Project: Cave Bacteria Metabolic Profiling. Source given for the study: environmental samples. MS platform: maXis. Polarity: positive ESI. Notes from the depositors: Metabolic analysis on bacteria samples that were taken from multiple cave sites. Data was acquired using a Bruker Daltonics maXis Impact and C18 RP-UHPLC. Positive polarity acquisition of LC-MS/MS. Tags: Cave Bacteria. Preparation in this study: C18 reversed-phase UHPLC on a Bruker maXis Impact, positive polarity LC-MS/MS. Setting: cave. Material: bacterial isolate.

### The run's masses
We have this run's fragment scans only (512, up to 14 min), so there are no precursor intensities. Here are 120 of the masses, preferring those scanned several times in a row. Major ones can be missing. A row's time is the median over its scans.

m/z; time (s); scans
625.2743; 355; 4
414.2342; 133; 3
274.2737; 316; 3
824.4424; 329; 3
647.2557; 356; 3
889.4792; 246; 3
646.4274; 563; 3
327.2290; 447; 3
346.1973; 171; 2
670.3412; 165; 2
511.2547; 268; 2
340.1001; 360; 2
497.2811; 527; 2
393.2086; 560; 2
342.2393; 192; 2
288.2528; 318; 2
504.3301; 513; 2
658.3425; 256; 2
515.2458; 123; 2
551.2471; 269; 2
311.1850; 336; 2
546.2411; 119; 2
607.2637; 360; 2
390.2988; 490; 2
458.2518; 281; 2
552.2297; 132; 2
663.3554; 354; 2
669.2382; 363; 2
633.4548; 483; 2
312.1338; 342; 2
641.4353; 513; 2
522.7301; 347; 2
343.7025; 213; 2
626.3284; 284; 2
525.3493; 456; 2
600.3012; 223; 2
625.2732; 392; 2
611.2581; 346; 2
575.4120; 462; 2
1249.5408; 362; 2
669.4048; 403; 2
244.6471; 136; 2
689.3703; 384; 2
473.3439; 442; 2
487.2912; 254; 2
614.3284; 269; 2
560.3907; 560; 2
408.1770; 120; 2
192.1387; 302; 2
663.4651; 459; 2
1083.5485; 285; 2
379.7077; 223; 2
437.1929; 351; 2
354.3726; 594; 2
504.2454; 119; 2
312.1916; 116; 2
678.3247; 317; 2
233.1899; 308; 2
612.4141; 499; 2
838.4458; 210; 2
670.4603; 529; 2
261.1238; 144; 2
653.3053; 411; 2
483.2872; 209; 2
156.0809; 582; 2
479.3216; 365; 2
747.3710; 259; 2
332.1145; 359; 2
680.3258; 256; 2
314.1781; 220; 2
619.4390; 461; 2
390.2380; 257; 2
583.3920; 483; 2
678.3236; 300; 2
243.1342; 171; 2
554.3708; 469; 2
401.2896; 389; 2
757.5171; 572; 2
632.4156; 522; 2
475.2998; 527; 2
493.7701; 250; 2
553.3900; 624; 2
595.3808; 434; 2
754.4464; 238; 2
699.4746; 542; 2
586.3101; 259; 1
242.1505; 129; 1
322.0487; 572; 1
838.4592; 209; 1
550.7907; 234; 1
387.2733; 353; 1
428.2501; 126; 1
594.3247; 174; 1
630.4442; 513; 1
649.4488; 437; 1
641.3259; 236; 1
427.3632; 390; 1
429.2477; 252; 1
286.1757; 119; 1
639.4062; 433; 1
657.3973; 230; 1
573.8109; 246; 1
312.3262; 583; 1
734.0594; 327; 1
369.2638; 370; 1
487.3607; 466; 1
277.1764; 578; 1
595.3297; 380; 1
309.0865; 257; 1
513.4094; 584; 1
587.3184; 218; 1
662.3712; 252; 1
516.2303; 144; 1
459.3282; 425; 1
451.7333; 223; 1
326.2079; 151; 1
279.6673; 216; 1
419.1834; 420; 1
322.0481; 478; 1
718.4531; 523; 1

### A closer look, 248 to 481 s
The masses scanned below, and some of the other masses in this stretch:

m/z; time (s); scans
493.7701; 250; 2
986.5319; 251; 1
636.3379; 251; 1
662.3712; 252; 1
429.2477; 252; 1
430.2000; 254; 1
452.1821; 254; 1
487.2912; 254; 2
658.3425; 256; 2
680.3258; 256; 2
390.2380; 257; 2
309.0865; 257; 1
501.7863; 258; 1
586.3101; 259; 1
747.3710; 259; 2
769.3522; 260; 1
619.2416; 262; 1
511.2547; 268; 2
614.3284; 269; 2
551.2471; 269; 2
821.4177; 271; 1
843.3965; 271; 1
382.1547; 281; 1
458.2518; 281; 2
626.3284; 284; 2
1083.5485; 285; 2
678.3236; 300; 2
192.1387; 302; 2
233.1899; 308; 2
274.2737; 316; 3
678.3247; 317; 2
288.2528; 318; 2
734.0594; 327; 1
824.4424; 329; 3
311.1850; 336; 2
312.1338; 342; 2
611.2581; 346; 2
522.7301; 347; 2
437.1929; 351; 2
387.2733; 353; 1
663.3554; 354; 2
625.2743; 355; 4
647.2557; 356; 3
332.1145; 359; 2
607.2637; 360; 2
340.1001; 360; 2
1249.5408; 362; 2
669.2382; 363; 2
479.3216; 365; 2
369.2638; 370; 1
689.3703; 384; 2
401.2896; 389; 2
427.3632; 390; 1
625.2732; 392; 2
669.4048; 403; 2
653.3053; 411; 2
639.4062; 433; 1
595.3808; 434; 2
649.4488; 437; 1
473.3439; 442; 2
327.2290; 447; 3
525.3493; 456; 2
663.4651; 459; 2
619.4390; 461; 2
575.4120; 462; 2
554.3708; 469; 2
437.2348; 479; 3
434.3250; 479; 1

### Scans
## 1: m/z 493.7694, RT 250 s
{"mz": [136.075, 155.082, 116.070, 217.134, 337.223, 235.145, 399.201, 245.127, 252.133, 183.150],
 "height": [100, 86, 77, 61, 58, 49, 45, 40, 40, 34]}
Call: Fragments with one fitting formula: 116.070 C5H10NO2+.

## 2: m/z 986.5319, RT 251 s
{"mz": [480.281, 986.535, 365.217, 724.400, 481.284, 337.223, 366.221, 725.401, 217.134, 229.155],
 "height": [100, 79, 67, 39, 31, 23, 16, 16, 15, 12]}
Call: Tentatively CCC(C)C(NC(=O)C1CCCN1C(=O)CNC(=O)C1CCCN1C(=O)C(Cc1ccccc1)NC(=O)C1CCCN1C(=O)C(Cc1ccc(O)cc1)NC(=O)C(N)C(C)C)C(=O)N1CCCC1C(=O)O or a related isomer (C51H71N9O11, [M+H]+). Class: Carboxylic acids and derivatives.
Assigned peaks: 217.134: C13H17N2O+; 229.155: C11H21N2O3+; 986.535: C51H72N9O11+ (precursor)

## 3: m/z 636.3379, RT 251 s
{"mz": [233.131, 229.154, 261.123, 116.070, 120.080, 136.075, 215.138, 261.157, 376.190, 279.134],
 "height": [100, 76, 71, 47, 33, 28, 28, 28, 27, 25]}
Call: Best ion formula, uncertain: C34H46N5O7+.
Assigned peaks: 116.070: C5H10NO2+; 120.080: C8H10N+; 136.075: C8H10NO+; 215.138: C10H19N2O3+; 229.154: C11H21N2O3+; 261.123: C14H17N2O3+; 279.134: C14H19N2O4+
Possible structures for C34H45N5O7 [M+H]+ (probability): CCC(C)C(NC(=O)C1CCCN1C(=O)C(Cc1ccccc1)NC(=O)C1CCCN1C(=O)C(N)Cc1ccc(O)cc1)C(=O)O (20%); CCC(C)C(NC(=O)C1CCCN1C(=O)C(N)Cc1ccc(O)cc1)C(=O)N1CCCC1C(=O)NC(Cc1ccccc1)C(=O)O (15%); something else (65%)

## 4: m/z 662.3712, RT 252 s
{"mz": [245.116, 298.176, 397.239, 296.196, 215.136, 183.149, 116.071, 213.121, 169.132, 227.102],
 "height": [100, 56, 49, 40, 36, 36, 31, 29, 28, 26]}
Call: Fragments with one fitting formula: 116.071 C5H10NO2+.

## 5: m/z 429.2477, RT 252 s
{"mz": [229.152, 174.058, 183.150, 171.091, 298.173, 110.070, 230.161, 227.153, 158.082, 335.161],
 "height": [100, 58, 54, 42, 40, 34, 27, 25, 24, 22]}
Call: Ion C23H33N4O4+, likely [M+H]+ of C23H32N4O4; structure open. A better scan would help confirm this.
Assigned peaks: 110.070: C5H8N3+; 158.082: C7H12NO3+; 171.091: C11H11N2+; 183.150: C10H19N2O+; 229.152: C11H21N2O3+; 298.173: C14H24N3O4+

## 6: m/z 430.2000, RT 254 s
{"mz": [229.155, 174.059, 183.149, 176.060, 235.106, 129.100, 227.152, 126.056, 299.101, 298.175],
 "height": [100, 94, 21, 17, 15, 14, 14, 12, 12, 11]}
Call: Best ion formula, uncertain: C19H32N3O6S+. Class: Carboxylic acids and derivatives. A better scan would help confirm this.
Assigned peaks: 126.056: C6H8NO2+; 174.059: C7H12NO2S+; 183.149: C10H19N2O+; 229.155: C11H21N2O3+; 235.106: C12H15N2O3+; 298.175: C14H24N3O4+

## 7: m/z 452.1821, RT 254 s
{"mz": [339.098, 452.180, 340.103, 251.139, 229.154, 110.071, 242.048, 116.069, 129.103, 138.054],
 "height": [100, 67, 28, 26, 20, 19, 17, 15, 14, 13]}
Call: Best ion formula, uncertain: C19H31N3NaO6S+. This ion alone may not settle the call.
Assigned peaks: 110.071: C5H8N3+; 129.103: C6H13N2O+; 452.180: C19H31N3NaO6S+ (precursor)

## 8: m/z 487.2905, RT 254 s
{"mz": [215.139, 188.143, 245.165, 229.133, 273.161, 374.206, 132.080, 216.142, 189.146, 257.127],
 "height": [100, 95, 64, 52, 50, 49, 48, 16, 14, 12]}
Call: Ion C26H39N4O5+, likely [M+H]+ of C26H38N4O5; structure open.
Assigned peaks: 132.080: C9H10N+; 188.143: C13H18N+; 215.139: C10H19N2O3+; 229.133: C14H17N2O+; 245.165: C15H21N2O+; 273.161: C16H21N2O2+; 374.206: C20H28N3O4+

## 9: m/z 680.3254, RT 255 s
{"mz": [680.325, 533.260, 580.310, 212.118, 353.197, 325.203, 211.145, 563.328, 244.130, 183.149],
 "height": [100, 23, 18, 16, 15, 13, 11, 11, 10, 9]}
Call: Ion C33H47N5NaO9+, likely [M+Na]+ of C33H47N5O9; structure open. This ion alone may not settle the call.

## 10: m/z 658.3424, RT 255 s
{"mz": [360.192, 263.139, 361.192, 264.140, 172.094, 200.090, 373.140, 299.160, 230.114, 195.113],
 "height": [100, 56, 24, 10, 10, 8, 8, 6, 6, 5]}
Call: Comes out with scan 9, and together they fit one molecule, C33H47N5O9, as [M+Na]+ there and [M+H]+ here. So this ion is probably C33H48N5O9+.
Assigned peaks: 195.113: C10H15N2O2+; 230.114: C9H16N3O4+; 263.139: C14H19N2O3+; 264.140: C18H18NO+

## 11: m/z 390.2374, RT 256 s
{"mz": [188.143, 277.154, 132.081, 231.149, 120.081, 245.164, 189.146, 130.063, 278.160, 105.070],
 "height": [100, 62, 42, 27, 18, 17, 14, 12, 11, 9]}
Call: Best ion formula, uncertain: C21H32N3O4+.
Assigned peaks: 105.070: C8H9+; 120.081: C8H10N+; 132.081: C9H10N+; 188.143: C13H18N+; 231.149: C14H19N2O+; 245.164: C15H21N2O+; 277.154: C15H21N2O3+

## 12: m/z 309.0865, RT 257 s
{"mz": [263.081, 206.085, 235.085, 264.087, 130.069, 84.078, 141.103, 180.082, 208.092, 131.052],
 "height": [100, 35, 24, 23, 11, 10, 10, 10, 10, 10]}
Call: [M+H]+ of C17H12N2O4, probably Flazin, O=C(O)c1cc2c([nH]c3ccccc32)c(-c2ccc(CO)o2)n1. Class: Harmala alkaloids. A better scan would help confirm this.
Assigned peaks: 180.082: C13H10N+; 263.081: C16H11N2O2+ (loss of CH2O2)
Possible structures for C17H12N2O4 [M+H]+ (probability): Flazin, O=C(O)c1cc2c([nH]c3ccccc32)c(-c2ccc(CO)o2)n1 (76%); something else (24%)

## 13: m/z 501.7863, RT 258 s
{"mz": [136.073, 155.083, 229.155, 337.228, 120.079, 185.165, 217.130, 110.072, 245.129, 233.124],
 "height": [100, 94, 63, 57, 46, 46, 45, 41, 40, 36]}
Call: Unassigned.

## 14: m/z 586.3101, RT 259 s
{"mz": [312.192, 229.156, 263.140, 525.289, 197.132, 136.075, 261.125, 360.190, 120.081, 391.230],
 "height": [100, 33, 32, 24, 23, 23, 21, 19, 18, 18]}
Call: Ion C26H44N5O10+, likely [M+H]+ of C26H43N5O10; structure open. A better scan would help confirm this.
Assigned peaks: 120.081: C8H10N+; 136.075: C8H10NO+; 197.132: C15H17+; 229.156: C11H21N2O3+; 263.140: C14H19N2O3+; 525.289: C25H41N4O8+ (loss of CH3NO2)

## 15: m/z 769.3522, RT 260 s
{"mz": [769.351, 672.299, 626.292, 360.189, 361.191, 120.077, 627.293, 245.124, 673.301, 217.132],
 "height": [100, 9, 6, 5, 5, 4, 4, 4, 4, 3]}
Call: Ion C39H50N6NaO9+, likely [M+Na]+ of C39H50N6O9; structure open. Class: Polypeptides. This ion alone may not settle the call.

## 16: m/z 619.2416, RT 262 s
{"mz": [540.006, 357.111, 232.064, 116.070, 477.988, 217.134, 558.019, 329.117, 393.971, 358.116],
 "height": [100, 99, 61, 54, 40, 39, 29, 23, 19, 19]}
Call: Ion C29H39N4O9S+, likely [M+H]+ of C29H38N4O9S; structure open.
Assigned peaks: 116.070: C5H10NO2+; 217.134: C13H17N2O+

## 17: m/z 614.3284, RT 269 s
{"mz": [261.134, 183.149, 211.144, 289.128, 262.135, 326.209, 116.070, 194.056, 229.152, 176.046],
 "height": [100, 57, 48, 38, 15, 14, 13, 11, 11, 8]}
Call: Best ion formula, uncertain: C30H44N7O7+.
Assigned peaks: 176.046: C8H6N3O2+; 183.149: C10H19N2O+; 194.056: C8H8N3O3+; 211.144: C11H19N2O2+; 229.152: C11H21N2O3+

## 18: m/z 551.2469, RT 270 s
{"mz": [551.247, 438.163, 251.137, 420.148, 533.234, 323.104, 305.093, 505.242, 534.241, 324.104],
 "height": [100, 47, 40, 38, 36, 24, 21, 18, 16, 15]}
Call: Ion C27H36N4NaO7+, likely [M+Na]+ of C27H36N4O7; structure open. A better scan would help confirm this.
Assigned peaks: 324.104: C13H19NNaO7+; 420.148: C24H22NO6+; 505.242: C26H34N4NaO5+ (loss of CH2O2); 533.234: C27H34N4NaO6+ (loss of H2O); 551.247: C27H36N4NaO7+ (precursor)

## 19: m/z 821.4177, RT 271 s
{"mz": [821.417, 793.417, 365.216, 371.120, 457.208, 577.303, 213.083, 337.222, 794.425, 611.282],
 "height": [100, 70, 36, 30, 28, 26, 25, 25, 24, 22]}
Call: Ion C41H57N8O10+, likely [M+H]+ of C41H56N8O10; structure open.

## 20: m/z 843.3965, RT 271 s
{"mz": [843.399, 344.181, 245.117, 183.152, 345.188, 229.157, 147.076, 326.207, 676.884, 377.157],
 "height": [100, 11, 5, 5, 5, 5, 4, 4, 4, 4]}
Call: Elutes with scan 19, and the two masses fit one molecule, C41H56N8O10, as [M+H]+ there and [M+Na]+ here. That would make the ion C41H56N8NaO10+.

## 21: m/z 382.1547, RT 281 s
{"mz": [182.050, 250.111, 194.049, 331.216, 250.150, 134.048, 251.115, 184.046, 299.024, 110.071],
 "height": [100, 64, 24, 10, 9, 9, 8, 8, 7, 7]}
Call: [M+H]+ of C16H23N5O4S; best candidate, uncertain: CSc1nc(NCC=C(C)C)c2ncn(C3OC(CO)C(O)C3O)c2n1. Class: Purine nucleosides.
Assigned peaks: 110.071: C5H8N3+; 184.046: C5H6N5O3+
Possible structures for C16H23N5O4S [M+H]+ (probability): CSc1nc(NCC=C(C)C)c2ncn(C3OC(CO)C(O)C3O)c2n1 (69%); something else (31%)

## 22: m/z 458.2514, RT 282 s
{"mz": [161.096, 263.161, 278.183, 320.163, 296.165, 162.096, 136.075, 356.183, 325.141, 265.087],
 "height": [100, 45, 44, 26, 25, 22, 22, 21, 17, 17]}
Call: Ion C26H36NO6+, likely [M+H]+ of C26H35NO6; structure open. A better scan would help confirm this.
Assigned peaks: 136.075: C8H10NO+; 161.096: C11H13O+; 296.165: C19H22NO2+; 325.141: C20H21O4+; 356.183: C21H26NO4+

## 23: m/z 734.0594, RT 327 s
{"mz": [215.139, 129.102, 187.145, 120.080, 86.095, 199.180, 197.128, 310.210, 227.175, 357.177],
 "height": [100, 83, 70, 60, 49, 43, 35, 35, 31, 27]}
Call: Fragments with one fitting formula: 86.095 C5H12N+.

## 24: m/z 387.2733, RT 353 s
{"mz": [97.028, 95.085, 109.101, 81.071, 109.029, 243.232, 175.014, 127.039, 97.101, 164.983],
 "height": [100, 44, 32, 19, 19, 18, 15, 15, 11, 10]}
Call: Composition C21H39O6+; not identified further.
Assigned peaks: 81.071: C6H9+; 95.085: C7H11+; 97.028: C5H5O2+; 97.101: C7H13+; 109.029: C6H5O2+; 109.101: C8H13+; 127.039: C6H7O3+; 243.232: C15H31O2+

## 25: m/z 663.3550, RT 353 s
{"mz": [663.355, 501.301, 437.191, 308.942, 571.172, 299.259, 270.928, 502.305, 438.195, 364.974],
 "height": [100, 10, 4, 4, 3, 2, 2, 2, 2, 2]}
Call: Neutral losses: C6H10O5 to 501.301.

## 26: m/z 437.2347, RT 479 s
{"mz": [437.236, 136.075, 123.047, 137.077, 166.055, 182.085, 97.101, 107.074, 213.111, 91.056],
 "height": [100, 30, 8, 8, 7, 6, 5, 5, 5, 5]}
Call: Fragments with one fitting formula: 97.101 C7H13+.

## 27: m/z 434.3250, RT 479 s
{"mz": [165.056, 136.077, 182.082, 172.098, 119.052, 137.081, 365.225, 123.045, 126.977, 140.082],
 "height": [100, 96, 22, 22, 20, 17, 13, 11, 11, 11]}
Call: Tentatively 2-(heptadecanoylamino)-3-(4-hydroxyphenyl)propanoic acid, CCCCCCCCCCCCCCCCC(=O)NC(Cc1ccc(O)cc1)C(=O)O or a related isomer (C26H43NO4, [M+H]+). Class: Carboxylic acids and derivatives.
Assigned peaks: 123.045: C7H7O2+; 136.077: C8H10NO+; 165.056: C9H9O3+; 172.098: C8H14NO3+; 182.082: C9H12NO3+
Possible structures for C26H43NO4 [M+H]+ (probability): 2-(heptadecanoylamino)-3-(4-hydroxyphenyl)propanoic acid, CCCCCCCCCCCCCCCCC(=O)NC(Cc1ccc(O)cc1)C(=O)O (15%); CCCCCCCCCCCCCCC(=O)NC(Cc1ccc(O)cc1)C(=O)OCC (3%); something else (82%)

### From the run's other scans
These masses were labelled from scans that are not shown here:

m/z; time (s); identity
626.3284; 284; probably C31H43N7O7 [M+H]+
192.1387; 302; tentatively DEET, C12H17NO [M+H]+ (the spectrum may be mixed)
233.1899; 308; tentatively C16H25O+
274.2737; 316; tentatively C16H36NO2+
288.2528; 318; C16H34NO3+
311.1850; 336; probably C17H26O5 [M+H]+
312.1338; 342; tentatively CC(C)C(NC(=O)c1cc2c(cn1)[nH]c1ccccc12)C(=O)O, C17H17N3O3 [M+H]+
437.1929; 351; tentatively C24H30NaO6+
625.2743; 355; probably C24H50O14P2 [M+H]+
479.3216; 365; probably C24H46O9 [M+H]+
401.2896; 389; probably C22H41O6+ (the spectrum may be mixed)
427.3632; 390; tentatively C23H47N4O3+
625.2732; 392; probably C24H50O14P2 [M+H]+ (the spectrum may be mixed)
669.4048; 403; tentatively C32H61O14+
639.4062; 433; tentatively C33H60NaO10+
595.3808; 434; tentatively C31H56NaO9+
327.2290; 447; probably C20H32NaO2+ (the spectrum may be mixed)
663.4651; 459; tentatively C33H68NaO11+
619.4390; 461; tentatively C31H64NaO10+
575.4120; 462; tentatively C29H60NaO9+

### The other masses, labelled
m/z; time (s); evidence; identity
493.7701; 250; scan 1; unlabelled
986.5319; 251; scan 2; tentatively CCC(C)C(NC(=O)C1CCCN1C(=O)CNC(=O)C1CCCN1C(=O)C(Cc1ccccc1)NC(=O)C1CCCN1C(=O)C(Cc1ccc(O)cc1)NC(=O)C(N)C(C)C)C(=O)N1CCCC1C(=O)O or an isomer, C51H71N9O11 [M+H]+
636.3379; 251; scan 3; tentatively C34H46N5O7+
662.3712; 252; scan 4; unlabelled
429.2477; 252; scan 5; probably C23H32N4O4 [M+H]+
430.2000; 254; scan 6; tentatively C19H32N3O6S+
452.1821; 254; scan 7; tentatively C19H31N3NaO6S+
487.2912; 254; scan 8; probably C26H38N4O5 [M+H]+
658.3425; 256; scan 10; probably C33H47N5O9 [M+H]+
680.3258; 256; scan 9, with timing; probably [M+Na]+ of the molecule that gives 658.3425 (C33H47N5O9)
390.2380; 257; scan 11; tentatively C21H32N3O4+
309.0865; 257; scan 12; likely Flazin, C17H12N2O4 [M+H]+
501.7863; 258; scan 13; unlabelled
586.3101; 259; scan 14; probably C26H43N5O10 [M+H]+
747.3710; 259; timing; probably [M+H]+ of the molecule that gives 769.3522 (C39H50N6O9)
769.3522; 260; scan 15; probably C39H50N6O9 [M+Na]+
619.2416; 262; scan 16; probably C29H38N4O9S [M+H]+
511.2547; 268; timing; probably [M+H-H2O]+ of the molecule that gives 551.2471 (C27H36N4O7)
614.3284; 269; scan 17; tentatively C30H44N7O7+
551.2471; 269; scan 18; probably C27H36N4O7 [M+Na]+
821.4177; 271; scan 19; probably C41H56N8O10 [M+H]+
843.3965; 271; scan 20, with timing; probably [M+Na]+ of the molecule that gives 821.4177 (C41H56N8O10)
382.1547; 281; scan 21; tentatively CSc1nc(NCC=C(C)C)c2ncn(C3OC(CO)C(O)C3O)c2n1, C16H23N5O4S [M+H]+
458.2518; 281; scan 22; probably C26H35NO6 [M+H]+
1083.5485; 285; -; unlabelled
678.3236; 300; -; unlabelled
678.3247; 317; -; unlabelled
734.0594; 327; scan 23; unlabelled
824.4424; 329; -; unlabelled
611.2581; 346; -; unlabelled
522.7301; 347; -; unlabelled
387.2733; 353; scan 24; C21H39O6+
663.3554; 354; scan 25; unlabelled
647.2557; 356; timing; probably [M+Na]+ of the molecule that gives 625.2743 (C24H50O14P2)
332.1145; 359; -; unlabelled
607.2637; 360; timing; probably [M+H-H2O]+ of the molecule that gives 625.2743 (C24H50O14P2)
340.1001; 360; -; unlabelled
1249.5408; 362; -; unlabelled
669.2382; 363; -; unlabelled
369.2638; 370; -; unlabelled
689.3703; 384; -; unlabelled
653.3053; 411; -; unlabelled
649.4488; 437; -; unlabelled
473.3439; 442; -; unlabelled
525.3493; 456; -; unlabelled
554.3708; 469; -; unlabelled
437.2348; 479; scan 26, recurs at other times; unlabelled (perhaps background, or a peak's tail)
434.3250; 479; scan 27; tentatively 2-(heptadecanoylamino)-3-(4-hydroxyphenyl)propanoic acid or an isomer, C26H43NO4 [M+H]+

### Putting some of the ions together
- At 256 s, 2 masses probably come from one molecule, C33H47N5O9: 658.3425 [M+H]+ and 680.3258 [M+Na]+.
- At 260 s, 2 masses probably come from one molecule, C39H50N6O9: 769.3522 [M+Na]+ and 747.3710 [M+H]+.
- At 269 s, 2 masses probably come from one molecule, C27H36N4O7: 551.2471 [M+Na]+ and 511.2547 [M+H-H2O]+.
- At 271 s, 2 masses probably come from one molecule, C41H56N8O10: 821.4177 [M+H]+ and 843.3965 [M+Na]+.
- At 355 s, 3 masses probably come from one molecule, C24H50O14P2: 625.2743 [M+H]+, 647.2557 [M+Na]+ and 607.2637 [M+H-H2O]+.